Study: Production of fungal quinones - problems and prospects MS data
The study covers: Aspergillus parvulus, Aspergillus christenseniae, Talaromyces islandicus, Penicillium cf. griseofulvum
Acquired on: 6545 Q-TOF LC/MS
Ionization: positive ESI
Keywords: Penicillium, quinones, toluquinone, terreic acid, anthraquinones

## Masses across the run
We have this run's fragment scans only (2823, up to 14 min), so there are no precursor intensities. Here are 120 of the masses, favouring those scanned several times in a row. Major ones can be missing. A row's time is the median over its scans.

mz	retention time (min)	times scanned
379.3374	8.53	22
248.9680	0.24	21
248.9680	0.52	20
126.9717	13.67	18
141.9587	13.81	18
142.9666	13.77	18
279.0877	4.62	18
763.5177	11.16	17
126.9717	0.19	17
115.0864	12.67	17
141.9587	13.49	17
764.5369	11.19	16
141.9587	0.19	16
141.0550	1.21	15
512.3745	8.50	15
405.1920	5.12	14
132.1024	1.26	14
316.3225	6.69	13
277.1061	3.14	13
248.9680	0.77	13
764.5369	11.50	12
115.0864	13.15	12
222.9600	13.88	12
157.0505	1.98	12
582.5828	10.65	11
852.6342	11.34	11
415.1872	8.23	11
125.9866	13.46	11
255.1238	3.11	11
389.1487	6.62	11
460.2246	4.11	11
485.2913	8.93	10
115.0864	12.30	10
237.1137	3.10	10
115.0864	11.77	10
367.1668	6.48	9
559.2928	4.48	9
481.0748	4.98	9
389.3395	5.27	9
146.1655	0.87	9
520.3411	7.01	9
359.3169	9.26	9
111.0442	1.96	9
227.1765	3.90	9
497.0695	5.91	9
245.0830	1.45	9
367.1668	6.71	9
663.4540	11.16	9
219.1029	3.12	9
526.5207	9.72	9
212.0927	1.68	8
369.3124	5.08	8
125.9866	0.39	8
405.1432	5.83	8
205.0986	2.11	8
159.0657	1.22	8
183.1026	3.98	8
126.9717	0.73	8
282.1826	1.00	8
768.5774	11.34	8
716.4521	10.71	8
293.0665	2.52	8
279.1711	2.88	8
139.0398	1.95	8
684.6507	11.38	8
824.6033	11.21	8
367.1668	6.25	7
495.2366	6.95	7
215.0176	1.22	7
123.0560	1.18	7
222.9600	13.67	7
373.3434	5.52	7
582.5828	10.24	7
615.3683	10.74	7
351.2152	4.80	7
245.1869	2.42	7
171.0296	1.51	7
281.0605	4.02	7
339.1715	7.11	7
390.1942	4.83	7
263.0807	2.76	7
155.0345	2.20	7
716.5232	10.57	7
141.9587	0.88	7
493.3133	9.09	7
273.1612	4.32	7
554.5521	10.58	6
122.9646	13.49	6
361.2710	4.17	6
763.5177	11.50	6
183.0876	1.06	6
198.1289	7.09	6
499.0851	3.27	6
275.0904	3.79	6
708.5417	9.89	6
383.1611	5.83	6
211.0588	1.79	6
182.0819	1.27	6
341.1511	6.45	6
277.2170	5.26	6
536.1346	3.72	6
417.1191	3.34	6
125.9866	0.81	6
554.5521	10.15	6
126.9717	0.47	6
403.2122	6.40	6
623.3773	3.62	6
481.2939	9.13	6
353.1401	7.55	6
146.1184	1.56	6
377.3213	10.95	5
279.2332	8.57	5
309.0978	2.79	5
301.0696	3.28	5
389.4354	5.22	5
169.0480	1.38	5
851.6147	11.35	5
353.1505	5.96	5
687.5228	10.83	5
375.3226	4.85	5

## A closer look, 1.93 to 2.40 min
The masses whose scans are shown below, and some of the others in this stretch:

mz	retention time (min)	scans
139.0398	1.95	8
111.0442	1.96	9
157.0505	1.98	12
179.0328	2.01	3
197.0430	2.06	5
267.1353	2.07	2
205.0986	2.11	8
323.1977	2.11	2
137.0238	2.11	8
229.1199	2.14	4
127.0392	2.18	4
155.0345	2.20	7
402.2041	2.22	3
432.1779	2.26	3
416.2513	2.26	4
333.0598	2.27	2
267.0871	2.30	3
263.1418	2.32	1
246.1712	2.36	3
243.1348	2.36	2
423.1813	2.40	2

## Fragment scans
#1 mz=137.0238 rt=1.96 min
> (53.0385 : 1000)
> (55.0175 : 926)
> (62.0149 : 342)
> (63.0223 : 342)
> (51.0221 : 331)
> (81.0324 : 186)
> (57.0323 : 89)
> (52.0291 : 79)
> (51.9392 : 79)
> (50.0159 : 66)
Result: Ion formula C7H5O3+; adduct and structure open.
Assigned peaks: 81.0324 C5H5O+ (loss of C2O2); 63.0223 C5H3+ (loss of C2H2O3); 55.0175 C3H3O+ (loss of C4H2O2); 53.0385 C4H5+ (loss of C3O3); 51.0221 C4H3+ (loss of C3H2O3)

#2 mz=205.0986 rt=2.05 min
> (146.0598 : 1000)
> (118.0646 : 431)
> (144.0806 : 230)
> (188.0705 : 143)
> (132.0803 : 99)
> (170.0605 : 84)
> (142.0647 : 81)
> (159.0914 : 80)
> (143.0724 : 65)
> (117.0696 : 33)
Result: Neutral formula C11H12N2O2 ([M+H]+); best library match Tryptophan, SMILES c1cccc2c(CC(N)C(=O)O)c[nH]c12.
Assigned peaks: 188.0705 C11H10NO2+ (loss of NH3); 170.0605 C11H8NO+ (loss of H2O + NH3); 159.0914 C10H11N2+ tryptophan immonium; 146.0598 C9H8NO+ (loss of C2H5NO); 144.0806 C10H10N+ (loss of CH3NO2); 142.0647 C10H8N+ (loss of CH5NO2); 132.0803 C9H10N+ (loss of C2H3NO2); 118.0646 C8H8N+ (loss of C3H5NO2); 117.0696 C9H9+ (loss of C2H4N2O2)

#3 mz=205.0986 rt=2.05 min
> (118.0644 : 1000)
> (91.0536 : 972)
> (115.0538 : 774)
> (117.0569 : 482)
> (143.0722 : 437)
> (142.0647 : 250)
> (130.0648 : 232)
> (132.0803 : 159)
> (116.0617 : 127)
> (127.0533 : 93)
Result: Putatively Tryptophan (C11H12N2O2, [M+H]+): NC(Cc1c[nH]c2ccccc12)C(=O)O.
Assigned peaks: 142.0647 C10H8N+ (loss of CH5NO2); 132.0803 C9H10N+ (loss of C2H3NO2); 130.0648 C9H8N+ indolylmethyl (quinolinium); 127.0533 C10H7+ (loss of CH6N2O2); 118.0644 C8H8N+ (loss of C3H5NO2); 115.0538 C9H7+ (loss of C2H6N2O2); 91.0536 C7H7+ (loss of C4H6N2O2)

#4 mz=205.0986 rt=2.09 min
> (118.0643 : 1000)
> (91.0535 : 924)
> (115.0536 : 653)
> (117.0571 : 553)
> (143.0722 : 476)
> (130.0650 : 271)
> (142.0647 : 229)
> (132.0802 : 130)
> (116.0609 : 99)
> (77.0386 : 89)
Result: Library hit: Tryptophan; C11H12N2O2; [M+H]+; NC(Cc1c[nH]c2ccccc12)C(=O)O. A positional isomer or stereoisomer could give the same spectrum.
Assigned peaks: 142.0647 C10H8N+ (loss of CH5NO2); 132.0802 C9H10N+ (loss of C2H3NO2); 130.0650 C9H8N+ indolylmethyl (quinolinium); 118.0643 C8H8N+ (loss of C3H5NO2); 115.0536 C9H7+ (loss of C2H6N2O2); 91.0535 C7H7+ (loss of C4H6N2O2)

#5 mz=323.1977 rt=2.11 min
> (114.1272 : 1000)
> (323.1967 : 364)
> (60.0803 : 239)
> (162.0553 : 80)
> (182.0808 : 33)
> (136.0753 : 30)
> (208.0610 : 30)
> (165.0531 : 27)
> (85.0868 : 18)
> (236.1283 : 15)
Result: Ion formula C17H27N2O4+; adduct and structure open. Class: Carboxylic acids and derivatives.
Assigned peaks: 323.1967 precursor; 162.0553 C9H8NO2+ (loss of C8H19NO2); 114.1272 C7H16N+; 60.0803 C3H10N+

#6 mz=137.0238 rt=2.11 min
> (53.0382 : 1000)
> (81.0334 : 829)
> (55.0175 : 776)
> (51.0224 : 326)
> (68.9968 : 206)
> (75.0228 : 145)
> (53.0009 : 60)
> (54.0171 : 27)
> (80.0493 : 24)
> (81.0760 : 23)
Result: Ion formula C7H5O3+; adduct and structure open.
Assigned peaks: 81.0334 C5H5O+ (loss of C2O2); 68.9968 C3HO2+ (loss of C4H4O); 55.0175 C3H3O+ (loss of C4H2O2); 53.0382 C4H5+ (loss of C3O3); 53.0009 C3HO+ (loss of C4H4O2); 51.0224 C4H3+ (loss of C3H2O3)

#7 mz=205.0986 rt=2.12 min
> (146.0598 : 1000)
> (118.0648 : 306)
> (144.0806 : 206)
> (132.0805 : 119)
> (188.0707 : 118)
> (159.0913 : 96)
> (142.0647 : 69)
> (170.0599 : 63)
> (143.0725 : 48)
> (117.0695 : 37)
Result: [M+H]+ of Tryptophan (C11H12N2O2); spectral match. NC(Cc1c[nH]c2ccccc12)C(=O)O Stereochemistry is not determined.
Assigned peaks: 188.0707 C11H10NO2+ (loss of NH3); 170.0599 C11H8NO+ (loss of H2O + NH3); 159.0913 C10H11N2+ tryptophan immonium; 146.0598 C9H8NO+ (loss of C2H5NO); 144.0806 C10H10N+ (loss of CH3NO2); 142.0647 C10H8N+ (loss of CH5NO2); 132.0805 C9H10N+ (loss of C2H3NO2); 118.0648 C8H8N+ (loss of C3H5NO2); 117.0695 C9H9+ (loss of C2H4N2O2)

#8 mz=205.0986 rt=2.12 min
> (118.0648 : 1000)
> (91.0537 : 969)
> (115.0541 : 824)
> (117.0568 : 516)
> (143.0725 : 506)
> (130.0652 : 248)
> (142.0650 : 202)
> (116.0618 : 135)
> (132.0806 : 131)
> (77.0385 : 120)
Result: Putatively Tryptophan (C11H12N2O2, [M+H]+): NC(Cc1c[nH]c2ccccc12)C(=O)O Isomers are not excluded.
Assigned peaks: 142.0650 C10H8N+ (loss of CH5NO2); 132.0806 C9H10N+ (loss of C2H3NO2); 130.0652 C9H8N+ indolylmethyl (quinolinium); 118.0648 C8H8N+ (loss of C3H5NO2); 115.0541 C9H7+ (loss of C2H6N2O2); 91.0537 C7H7+ (loss of C4H6N2O2); 77.0385 C6H5+ phenyl

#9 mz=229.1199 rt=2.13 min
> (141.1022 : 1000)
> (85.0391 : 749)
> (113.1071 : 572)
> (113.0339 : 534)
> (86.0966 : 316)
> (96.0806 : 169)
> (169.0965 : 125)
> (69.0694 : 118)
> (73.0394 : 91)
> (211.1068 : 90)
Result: Ion C10H17N2O4+, likely [M+H]+ of C10H16N2O4; structure open.
Possible structures for C10H16N2O4 [M+H]+ (probability): 2-(5-butan-2-yl-3,6-dioxopiperazin-2-yl)acetic acid, CCC(C)C1NC(=O)C(CC(=O)O)NC1=O (in silico) (10%); CC(C)CC1NC(=O)C(CC(=O)O)NC1=O (9%); not listed (81%)
Assigned peaks: 211.1068 C10H15N2O3+ (loss of H2O); 169.0965 C8H13N2O2+ (loss of C2H4O2); 141.1022 C7H13N2O+ (loss of C3H4O3); 113.1071 C6H13N2+ (loss of C4H4O4); 113.0339 C4H5N2O2+ (loss of C6H12O2); 96.0806 C6H10N+ (loss of C4H7NO4); 86.0966 C5H12N+ (loss of C5H5NO4); 85.0391 C3H5N2O+ (loss of C7H12O3); 73.0394 C2H5N2O+ (loss of C8H12O3); 69.0694 C5H9+ (loss of C5H8N2O4)

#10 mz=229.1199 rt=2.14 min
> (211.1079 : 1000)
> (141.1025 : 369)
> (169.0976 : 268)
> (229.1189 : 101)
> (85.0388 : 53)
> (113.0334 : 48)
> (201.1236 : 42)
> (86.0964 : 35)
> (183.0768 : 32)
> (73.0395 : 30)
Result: Ion C10H17N2O4+, likely [M+H]+ of C10H16N2O4; structure open.
Possible structures for C10H16N2O4 [M+H]+ (probability): CC(C)CC1NC(=O)C(CC(=O)O)NC1=O (21%); 2-(5-butan-2-yl-3,6-dioxopiperazin-2-yl)acetic acid, CCC(C)C1NC(=O)C(CC(=O)O)NC1=O (in silico) (4%); not listed (75%)
Assigned peaks: 229.1189 precursor; 211.1079 C10H15N2O3+ (loss of H2O); 201.1236 C9H17N2O3+ (loss of CO); 169.0976 C8H13N2O2+ (loss of C2H4O2); 141.1025 C7H13N2O+ (loss of C3H4O3); 113.0334 C4H5N2O2+ (loss of C6H12O2); 85.0388 C3H5N2O+ (loss of C7H12O3)

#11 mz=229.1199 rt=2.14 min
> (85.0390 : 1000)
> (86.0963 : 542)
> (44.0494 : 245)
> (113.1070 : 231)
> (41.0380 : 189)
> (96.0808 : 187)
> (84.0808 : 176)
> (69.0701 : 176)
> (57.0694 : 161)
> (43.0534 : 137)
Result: Ion C10H17N2O4+, likely [M+H]+ of C10H16N2O4; structure open.
Possible structures for C10H16N2O4 [M+H]+ (probability): CC(C)CC1NC(=O)C(CC(=O)O)NC1=O (14%); not listed (86%)
Assigned peaks: 113.1070 C6H13N2+ (loss of C4H4O4); 96.0808 C6H10N+ (loss of C4H7NO4); 86.0963 C5H12N+ (loss of C5H5NO4); 85.0390 C3H5N2O+ (loss of C7H12O3); 84.0808 C5H10N+ (loss of C5H7NO4); 69.0701 C5H9+ (loss of C5H8N2O4); 57.0694 C4H9+ (loss of C6H8N2O4); 44.0494 C2H6N+ (loss of C8H11NO4); 43.0534 C3H7+ (loss of C7H10N2O4); 41.0380 C3H5+ (loss of C7H12N2O4)

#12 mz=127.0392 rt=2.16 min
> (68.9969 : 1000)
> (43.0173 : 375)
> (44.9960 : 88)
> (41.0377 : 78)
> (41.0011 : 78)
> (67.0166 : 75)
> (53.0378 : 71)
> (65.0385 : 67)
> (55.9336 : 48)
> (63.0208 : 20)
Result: Ion formula C6H7O3+; adduct and structure open.
Assigned peaks: 68.9969 C3HO2+ (loss of C3H6O); 67.0166 C4H3O+ (loss of C2H4O2); 65.0385 C5H5+ (loss of CH2O3); 53.0378 C4H5+ (loss of C2H2O3); 44.9960 CHO2+ (loss of C5H6O); 43.0173 C2H3O+ (loss of C4H4O2); 41.0377 C3H5+ (loss of C3H2O3); 41.0011 C2HO+ (loss of C4H6O2)

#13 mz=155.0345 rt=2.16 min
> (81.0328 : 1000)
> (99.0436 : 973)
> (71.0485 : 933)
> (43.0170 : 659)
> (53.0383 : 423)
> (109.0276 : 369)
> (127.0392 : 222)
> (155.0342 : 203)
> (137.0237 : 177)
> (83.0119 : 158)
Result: Ion C7H7O4+, likely [M+H]+ of C7H6O4; structure open. Class: Pyrans.
Possible structures for C7H6O4 [M+H]+ (probability): Terreic acid, CC1=C(O)C(=O)C2OC2C1=O (15%); patulin, O=C1C=C2C(=CCOC2O)O1 (8%); neopatulin, O=C1C=C2COC(O)C=C2O1 (4%); not listed (73%)
Assigned peaks: 155.0342 precursor; 137.0237 C7H5O3+ (loss of H2O); 127.0392 C6H7O3+ (loss of CO); 109.0276 C6H5O2+ (loss of CH2O2); 99.0436 C5H7O2+ (loss of C2O2); 83.0119 C4H3O2+ (loss of C3H4O2); 81.0328 C5H5O+ (loss of C2H2O3); 71.0485 C4H7O+ (loss of C3O3); 53.0383 C4H5+ (loss of C3H2O4); 43.0170 C2H3O+ (loss of C5H4O3)

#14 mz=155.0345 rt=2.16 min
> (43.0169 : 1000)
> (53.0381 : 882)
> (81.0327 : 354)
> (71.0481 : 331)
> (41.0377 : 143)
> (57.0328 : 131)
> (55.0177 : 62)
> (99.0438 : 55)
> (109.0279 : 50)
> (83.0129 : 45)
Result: Ion C7H7O4+, likely [M+H]+ of C7H6O4; structure open.
Possible structures for C7H6O4 [M+H]+ (probability): Terreic acid, CC1=C(O)C(=O)C2OC2C1=O (7%); patulin, O=C1C=C2C(=CCOC2O)O1 (5%); not listed (88%)
Assigned peaks: 109.0279 C6H5O2+ (loss of CH2O2); 99.0438 C5H7O2+ (loss of C2O2); 83.0129 C4H3O2+ (loss of C3H4O2); 81.0327 C5H5O+ (loss of C2H2O3); 71.0481 C4H7O+ (loss of C3O3); 57.0328 C3H5O+ (loss of C4H2O3); 55.0177 C3H3O+ (loss of C4H4O3); 53.0381 C4H5+ (loss of C3H2O4); 43.0169 C2H3O+ (loss of C5H4O3); 41.0377 C3H5+ (loss of C4H2O4)

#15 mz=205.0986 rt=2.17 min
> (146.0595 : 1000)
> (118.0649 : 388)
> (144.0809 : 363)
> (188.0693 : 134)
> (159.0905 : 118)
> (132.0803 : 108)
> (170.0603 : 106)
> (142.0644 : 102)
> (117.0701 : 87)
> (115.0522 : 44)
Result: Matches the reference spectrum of Tryptophan. Formula C11H12N2O2, ion [M+H]+, structure NC(Cc1c[nH]c2ccccc12)C(=O)O.
Assigned peaks: 188.0693 C11H10NO2+ (loss of NH3); 170.0603 C11H8NO+ (loss of H2O + NH3); 159.0905 C10H11N2+ tryptophan immonium; 146.0595 C9H8NO+ (loss of C2H5NO); 144.0809 C10H10N+ (loss of CH3NO2); 142.0644 C10H8N+ (loss of CH5NO2); 132.0803 C9H10N+ (loss of C2H3NO2); 118.0649 C8H8N+ (loss of C3H5NO2); 117.0701 C9H9+ (loss of C2H4N2O2)

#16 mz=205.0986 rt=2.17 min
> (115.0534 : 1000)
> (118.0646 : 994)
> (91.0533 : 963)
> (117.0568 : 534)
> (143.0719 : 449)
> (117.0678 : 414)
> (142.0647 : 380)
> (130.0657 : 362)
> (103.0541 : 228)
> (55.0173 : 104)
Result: Ion C11H13N2O2+, likely [M+H]+ of C11H12N2O2; structure open.
Assigned peaks: 142.0647 C10H8N+ (loss of CH5NO2); 130.0657 C9H8N+ (loss of C2H5NO2); 118.0646 C8H8N+ (loss of C3H5NO2); 115.0534 C9H7+ (loss of C2H6N2O2); 103.0541 C8H7+ (loss of C3H6N2O2); 91.0533 C7H7+ (loss of C4H6N2O2); 55.0173 C3H3O+ (loss of C8H10N2O)

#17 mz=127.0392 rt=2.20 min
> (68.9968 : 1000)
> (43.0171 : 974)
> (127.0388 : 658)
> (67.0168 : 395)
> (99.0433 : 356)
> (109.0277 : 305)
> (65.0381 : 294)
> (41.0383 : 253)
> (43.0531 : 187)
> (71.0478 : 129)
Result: Ion formula C6H7O3+; adduct and structure open.
Assigned peaks: 127.0388 precursor; 109.0277 C6H5O2+ (loss of H2O); 99.0433 C5H7O2+ (loss of CO); 71.0478 C4H7O+ (loss of C2O2); 68.9968 C3HO2+ (loss of C3H6O); 67.0168 C4H3O+ (loss of C2H4O2); 65.0381 C5H5+ (loss of CH2O3); 43.0531 C3H7+ (loss of C3O3); 43.0171 C2H3O+ (loss of C4H4O2); 41.0383 C3H5+ (loss of C3H2O3)

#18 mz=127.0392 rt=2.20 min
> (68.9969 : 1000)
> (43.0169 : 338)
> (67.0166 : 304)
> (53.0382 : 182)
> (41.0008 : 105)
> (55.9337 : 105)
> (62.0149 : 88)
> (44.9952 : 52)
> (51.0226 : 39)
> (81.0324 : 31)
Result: Ion formula C6H7O3+; adduct and structure open.
Assigned peaks: 68.9969 C3HO2+ (loss of C3H6O); 67.0166 C4H3O+ (loss of C2H4O2); 53.0382 C4H5+ (loss of C2H2O3); 43.0169 C2H3O+ (loss of C4H4O2); 41.0008 C2HO+ (loss of C4H6O2)

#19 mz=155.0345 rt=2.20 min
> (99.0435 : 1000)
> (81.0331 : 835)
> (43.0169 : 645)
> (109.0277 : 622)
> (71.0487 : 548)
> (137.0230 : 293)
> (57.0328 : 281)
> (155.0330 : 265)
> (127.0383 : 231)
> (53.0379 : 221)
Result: Ion C7H7O4+, likely [M+H]+ of C7H6O4; structure open.
Possible structures for C7H6O4 [M+H]+ (probability): Terreic acid, CC1=C(O)C(=O)C2OC2C1=O (15%); patulin, O=C1C=C2C(=CCOC2O)O1 (8%); neopatulin, O=C1C=C2COC(O)C=C2O1 (4%); not listed (73%)
Assigned peaks: 155.0330 precursor; 137.0230 C7H5O3+ (loss of H2O); 127.0383 C6H7O3+ (loss of CO); 109.0277 C6H5O2+ (loss of CH2O2); 99.0435 C5H7O2+ (loss of C2O2); 81.0331 C5H5O+ (loss of C2H2O3); 71.0487 C4H7O+ (loss of C3O3); 57.0328 C3H5O+ (loss of C4H2O3); 53.0379 C4H5+ (loss of C3H2O4); 43.0169 C2H3O+ (loss of C5H4O3)

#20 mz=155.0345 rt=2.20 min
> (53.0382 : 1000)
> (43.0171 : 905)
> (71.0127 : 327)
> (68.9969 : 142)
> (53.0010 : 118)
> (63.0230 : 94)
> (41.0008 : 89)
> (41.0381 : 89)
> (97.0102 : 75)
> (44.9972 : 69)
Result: Ion C7H7O4+, likely [M+H]+ of C7H6O4; structure open.
Possible structures for C7H6O4 [M+H]+ (probability): 3-methyl-4-oxopyran-2-carboxylic acid, Cc1c(C(=O)O)occc1=O (23%); Cc1occc(=O)c1C(=O)O (in silico) (9%); 2-acetyl-3-hydroxypyran-4-one, CC(=O)c1occc(=O)c1O (5%); not listed (63%)
Assigned peaks: 71.0127 C3H3O2+ (loss of C4H4O2); 68.9969 C3HO2+ (loss of C4H6O2); 63.0230 C5H3+ (loss of C2H4O4); 53.0382 C4H5+ (loss of C3H2O4); 53.0010 C3HO+ (loss of C4H6O3); 44.9972 CHO2+ (loss of C6H6O2); 43.0171 C2H3O+ (loss of C5H4O3); 41.0381 C3H5+ (loss of C4H2O4); 41.0008 C2HO+ (loss of C5H6O3)

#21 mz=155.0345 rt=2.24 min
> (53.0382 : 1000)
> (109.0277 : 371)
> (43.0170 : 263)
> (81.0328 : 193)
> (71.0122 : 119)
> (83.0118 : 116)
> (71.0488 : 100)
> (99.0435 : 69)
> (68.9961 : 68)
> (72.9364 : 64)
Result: Ion C7H7O4+, likely [M+H]+ of C7H6O4; structure open.
Possible structures for C7H6O4 [M+H]+ (probability): Terreic acid, CC1=C(O)C(=O)C2OC2C1=O (6%); patulin, O=C1C=C2C(=CCOC2O)O1 (5%); not listed (89%)
Assigned peaks: 109.0277 C6H5O2+ (loss of CH2O2); 99.0435 C5H7O2+ (loss of C2O2); 83.0118 C4H3O2+ (loss of C3H4O2); 81.0328 C5H5O+ (loss of C2H2O3); 71.0488 C4H7O+ (loss of C3O3); 71.0122 C3H3O2+ (loss of C4H4O2); 68.9961 C3HO2+ (loss of C4H6O2); 53.0382 C4H5+ (loss of C3H2O4); 43.0170 C2H3O+ (loss of C5H4O3)

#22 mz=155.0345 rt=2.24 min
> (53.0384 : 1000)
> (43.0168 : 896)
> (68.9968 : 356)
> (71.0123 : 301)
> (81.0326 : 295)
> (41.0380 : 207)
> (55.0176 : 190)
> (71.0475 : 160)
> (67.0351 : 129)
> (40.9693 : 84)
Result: Ion C7H7O4+, likely [M+H]+ of C7H6O4; structure open.
Possible structures for C7H6O4 [M+H]+ (probability): Terreic acid, CC1=C(O)C(=O)C2OC2C1=O (6%); patulin, O=C1C=C2C(=CCOC2O)O1 (5%); not listed (89%)
Assigned peaks: 81.0326 C5H5O+ (loss of C2H2O3); 71.0475 C4H7O+ (loss of C3O3); 71.0123 C3H3O2+ (loss of C4H4O2); 68.9968 C3HO2+ (loss of C4H6O2); 55.0176 C3H3O+ (loss of C4H4O3); 53.0384 C4H5+ (loss of C3H2O4); 43.0168 C2H3O+ (loss of C5H4O3); 41.0380 C3H5+ (loss of C4H2O4)

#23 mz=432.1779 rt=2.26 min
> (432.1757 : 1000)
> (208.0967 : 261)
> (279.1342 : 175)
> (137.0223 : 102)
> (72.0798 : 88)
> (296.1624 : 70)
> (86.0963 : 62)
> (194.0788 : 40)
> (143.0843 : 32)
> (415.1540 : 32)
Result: Ion formula probably C21H26N3O7+.
Assigned peaks: 432.1757 precursor; 296.1624 C19H22NO2+ (loss of C2H4N2O5); 208.0967 C11H14NO3+; 194.0788 C10H12NO3+; 143.0843 C11H11+; 137.0223 C7H5O3+; 86.0963 C5H12N+; 72.0798 C4H10N+

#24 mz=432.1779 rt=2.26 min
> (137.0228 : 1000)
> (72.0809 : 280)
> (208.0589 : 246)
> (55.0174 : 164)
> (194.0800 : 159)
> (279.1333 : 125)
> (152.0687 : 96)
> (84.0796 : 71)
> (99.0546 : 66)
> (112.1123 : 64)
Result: Ion formula probably C21H26N3O7+.
Assigned peaks: 279.1333 C14H19N2O4+ (loss of C7H7NO3); 208.0589 C10H10NO4+; 194.0800 C10H12NO3+; 152.0687 C8H10NO2+; 137.0228 C7H5O3+; 112.1123 C7H14N+; 99.0546 C4H7N2O+; 84.0796 C5H10N+; 72.0809 C4H10N+; 55.0174 C3H3O+

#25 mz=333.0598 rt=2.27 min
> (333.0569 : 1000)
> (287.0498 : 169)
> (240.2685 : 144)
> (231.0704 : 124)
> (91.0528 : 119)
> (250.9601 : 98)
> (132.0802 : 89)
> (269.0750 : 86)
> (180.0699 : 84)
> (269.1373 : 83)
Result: Mass differences fit CH2O2 to 287.0498. Fragments with one fitting formula: 132.0802 C9H10N+.

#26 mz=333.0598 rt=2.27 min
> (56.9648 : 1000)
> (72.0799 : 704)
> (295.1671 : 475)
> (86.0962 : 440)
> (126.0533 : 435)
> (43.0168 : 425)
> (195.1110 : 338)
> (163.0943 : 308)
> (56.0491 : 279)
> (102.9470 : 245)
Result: Fragments with one fitting formula: 86.0962 C5H12N+, 72.0799 C4H10N+, 56.0491 C3H6N+, 43.0168 C2H3O+. Possible markers: 86.0962 (leucine or isoleucine immonium).

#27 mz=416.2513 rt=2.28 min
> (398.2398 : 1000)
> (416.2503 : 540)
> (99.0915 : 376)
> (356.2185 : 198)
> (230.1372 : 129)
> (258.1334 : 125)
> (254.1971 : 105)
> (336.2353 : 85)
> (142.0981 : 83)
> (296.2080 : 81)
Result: Tentative formulas, best first: C18H34N5O6+ 0.24. Mass differences fit H2O to 398.2398, C6H10O5 to 254.1971. Fragments with one fitting formula: 99.0915 C5H11N2+.

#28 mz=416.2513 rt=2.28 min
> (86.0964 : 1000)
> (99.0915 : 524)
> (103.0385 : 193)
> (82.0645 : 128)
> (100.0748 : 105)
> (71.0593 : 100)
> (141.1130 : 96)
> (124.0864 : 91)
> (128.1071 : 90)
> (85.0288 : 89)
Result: Fragments with one fitting formula: 103.0385 C4H7O3+, 99.0915 C5H11N2+, 86.0964 C5H12N+, 85.0288 C4H5O2+, 71.0593 C3H7N2+. Possible markers: 86.0964 (leucine or isoleucine immonium).

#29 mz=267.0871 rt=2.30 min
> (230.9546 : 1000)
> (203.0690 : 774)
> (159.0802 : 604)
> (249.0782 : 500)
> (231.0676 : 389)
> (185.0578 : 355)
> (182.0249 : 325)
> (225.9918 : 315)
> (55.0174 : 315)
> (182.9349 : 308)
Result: Ion formula probably C13H15O6+.

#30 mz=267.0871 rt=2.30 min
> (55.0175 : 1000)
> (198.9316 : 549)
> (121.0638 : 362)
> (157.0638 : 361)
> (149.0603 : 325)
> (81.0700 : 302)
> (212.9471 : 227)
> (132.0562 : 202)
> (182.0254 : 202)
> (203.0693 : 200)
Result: Ion formula probably C13H15O6+.
Possible structures for C13H14O6 [M+H]+ (probability): C=CC(=O)OC12CC3CC(C1)C(=O)OC(C2)C(=O)O3 (9%); C=CC(=O)OCC(=O)OC1C2CC3C(=O)OC1C3C2 (8%); C=CC(=O)OC12CC3CC(C1)OC(=O)C(C2)C(=O)O3 (3%); not listed (80%)
Assigned peaks: 203.0693 C12H11O3+ (loss of CH2O2 + H2O); 157.0638 C11H9O+ (loss of C2H6O5); 149.0603 C9H9O2+ (loss of C4H6O4); 121.0638 C8H9O+ (loss of C5H6O5); 81.0700 C6H9+ (loss of C7H6O6); 55.0175 C3H3O+

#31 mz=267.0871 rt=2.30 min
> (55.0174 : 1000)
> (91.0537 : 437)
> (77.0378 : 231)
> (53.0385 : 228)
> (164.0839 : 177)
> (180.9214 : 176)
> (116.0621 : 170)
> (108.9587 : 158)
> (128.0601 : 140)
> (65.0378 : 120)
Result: Ion formula probably C13H15O6+.
Possible structures for C13H14O6 [M+H]+ (probability): C=CC(=O)OC1C2CC3C1OC(=O)C3C2C(=O)OC (7%); C=CC(=O)OC12C(=O)OC3CC(CC31)C2C(=O)OC (5%); C=CC(=O)OC12CC3OC(=O)C(C3C1)C2C(=O)OC (4%); not listed (84%)
Assigned peaks: 91.0537 C7H7+ (loss of C6H8O6); 77.0378 C6H5+ (loss of C7H10O6); 65.0378 C5H5+; 55.0174 C3H3O+; 53.0385 C4H5+

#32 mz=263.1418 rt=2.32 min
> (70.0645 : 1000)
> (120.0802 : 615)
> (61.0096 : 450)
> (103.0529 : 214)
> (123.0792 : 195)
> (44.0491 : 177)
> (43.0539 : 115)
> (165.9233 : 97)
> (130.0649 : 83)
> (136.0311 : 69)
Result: Ion C11H23N2O3S+, likely [M+H]+ of C11H22N2O3S; structure open. This scan alone may not settle the call.
Possible structures for C11H22N2O3S [M+H]+ (probability): methionylisoleucine, CCC(C)C(NC(=O)C(N)CCSC)C(=O)O (34%); not listed (66%)
Assigned peaks: 130.0649 C9H8N+; 123.0792 C8H11O+; 120.0802 C8H10N+; 103.0529 C8H7+; 70.0645 C4H8N+ (loss of C7H15NO3S); 61.0096 C2H5S+; 44.0491 C2H6N+; 43.0539 C3H7+

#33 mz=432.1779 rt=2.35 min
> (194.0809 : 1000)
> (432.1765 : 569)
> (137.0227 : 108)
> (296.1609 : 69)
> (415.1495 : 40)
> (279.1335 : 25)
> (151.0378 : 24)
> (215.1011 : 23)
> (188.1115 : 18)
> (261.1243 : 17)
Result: Ion formula probably C21H26N3O7+. This scan alone may not settle the call.
Assigned peaks: 432.1765 precursor; 415.1495 C21H23N2O7+ (loss of NH3); 194.0809 C10H12NO3+; 137.0227 C7H5O3+

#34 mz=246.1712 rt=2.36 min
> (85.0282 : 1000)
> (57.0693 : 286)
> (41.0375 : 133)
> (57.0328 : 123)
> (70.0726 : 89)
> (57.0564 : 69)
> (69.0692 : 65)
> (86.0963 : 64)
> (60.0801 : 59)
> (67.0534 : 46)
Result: Ion formula C12H24NO4+; adduct and structure open.
Assigned peaks: 86.0963 C5H12N+ (loss of C7H12O4); 85.0282 C4H5O2+ (loss of C8H19NO2); 69.0692 C5H9+ (loss of C7H15NO4); 67.0534 C5H7+ (loss of C7H17NO4); 60.0801 C3H10N+ (loss of C9H14O4); 57.0693 C4H9+ (loss of C8H15NO4); 57.0328 C3H5O+ (loss of C9H19NO3); 41.0375 C3H5+

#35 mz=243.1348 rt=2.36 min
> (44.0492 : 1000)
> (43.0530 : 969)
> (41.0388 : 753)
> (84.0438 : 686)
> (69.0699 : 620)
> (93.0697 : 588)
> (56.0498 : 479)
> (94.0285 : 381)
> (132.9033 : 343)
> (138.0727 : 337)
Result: Ion formula probably C11H19N2O4+. This scan alone may not settle the call.
Possible structures for C11H18N2O4 [M+H]+ (probability): Pyroglutamylleucine, CC(C)CC(NC(=O)C1CCC(=O)N1)C(=O)O (12%); CC(C)CC1NC(=O)C(CCC(=O)O)NC1=O (3%); not listed (85%)
Assigned peaks: 94.0285 C5H4NO+ (loss of C6H15NO3); 93.0697 C7H9+ (loss of C4H10N2O4); 84.0438 C4H6NO+ (loss of C7H13NO3); 69.0699 C5H9+ (loss of C6H10N2O4); 56.0498 C3H6N+ (loss of C8H13NO4); 44.0492 C2H6N+ (loss of C9H13NO4); 43.0530 C3H7+; 41.0388 C3H5+

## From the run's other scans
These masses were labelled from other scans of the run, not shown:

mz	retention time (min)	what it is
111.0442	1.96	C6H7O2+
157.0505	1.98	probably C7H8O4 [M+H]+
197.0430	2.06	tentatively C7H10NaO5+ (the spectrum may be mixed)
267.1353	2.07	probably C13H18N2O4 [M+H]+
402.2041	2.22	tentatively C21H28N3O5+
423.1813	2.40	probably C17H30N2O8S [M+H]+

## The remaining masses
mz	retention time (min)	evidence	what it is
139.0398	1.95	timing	probably [M+H-H2O]+ of the molecule that gives 157.0505 (C7H8O4)
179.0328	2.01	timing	probably [M+Na]+ of the molecule that gives 157.0505 (C7H8O4)
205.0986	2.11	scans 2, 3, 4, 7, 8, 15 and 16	putatively Tryptophan, C11H12N2O2 [M+H]+
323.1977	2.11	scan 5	C17H27N2O4+
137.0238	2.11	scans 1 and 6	C7H5O3+
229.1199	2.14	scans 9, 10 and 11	probably C10H16N2O4 [M+H]+
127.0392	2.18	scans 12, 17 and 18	C6H7O3+
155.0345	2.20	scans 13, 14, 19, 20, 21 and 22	probably C7H6O4 [M+H]+
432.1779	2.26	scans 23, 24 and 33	tentatively C21H26N3O7+
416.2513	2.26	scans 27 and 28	unknown
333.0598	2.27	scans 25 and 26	unknown
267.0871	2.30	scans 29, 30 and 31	tentatively C13H15O6+
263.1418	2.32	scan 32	probably C11H22N2O3S [M+H]+
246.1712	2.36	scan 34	C12H24NO4+
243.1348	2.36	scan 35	tentatively C11H19N2O4+

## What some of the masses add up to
- At 1.98 min, 3 masses probably come from one molecule, C7H8O4: 157.0505 [M+H]+, 179.0328 [M+Na]+ and 139.0398 [M+H-H2O]+.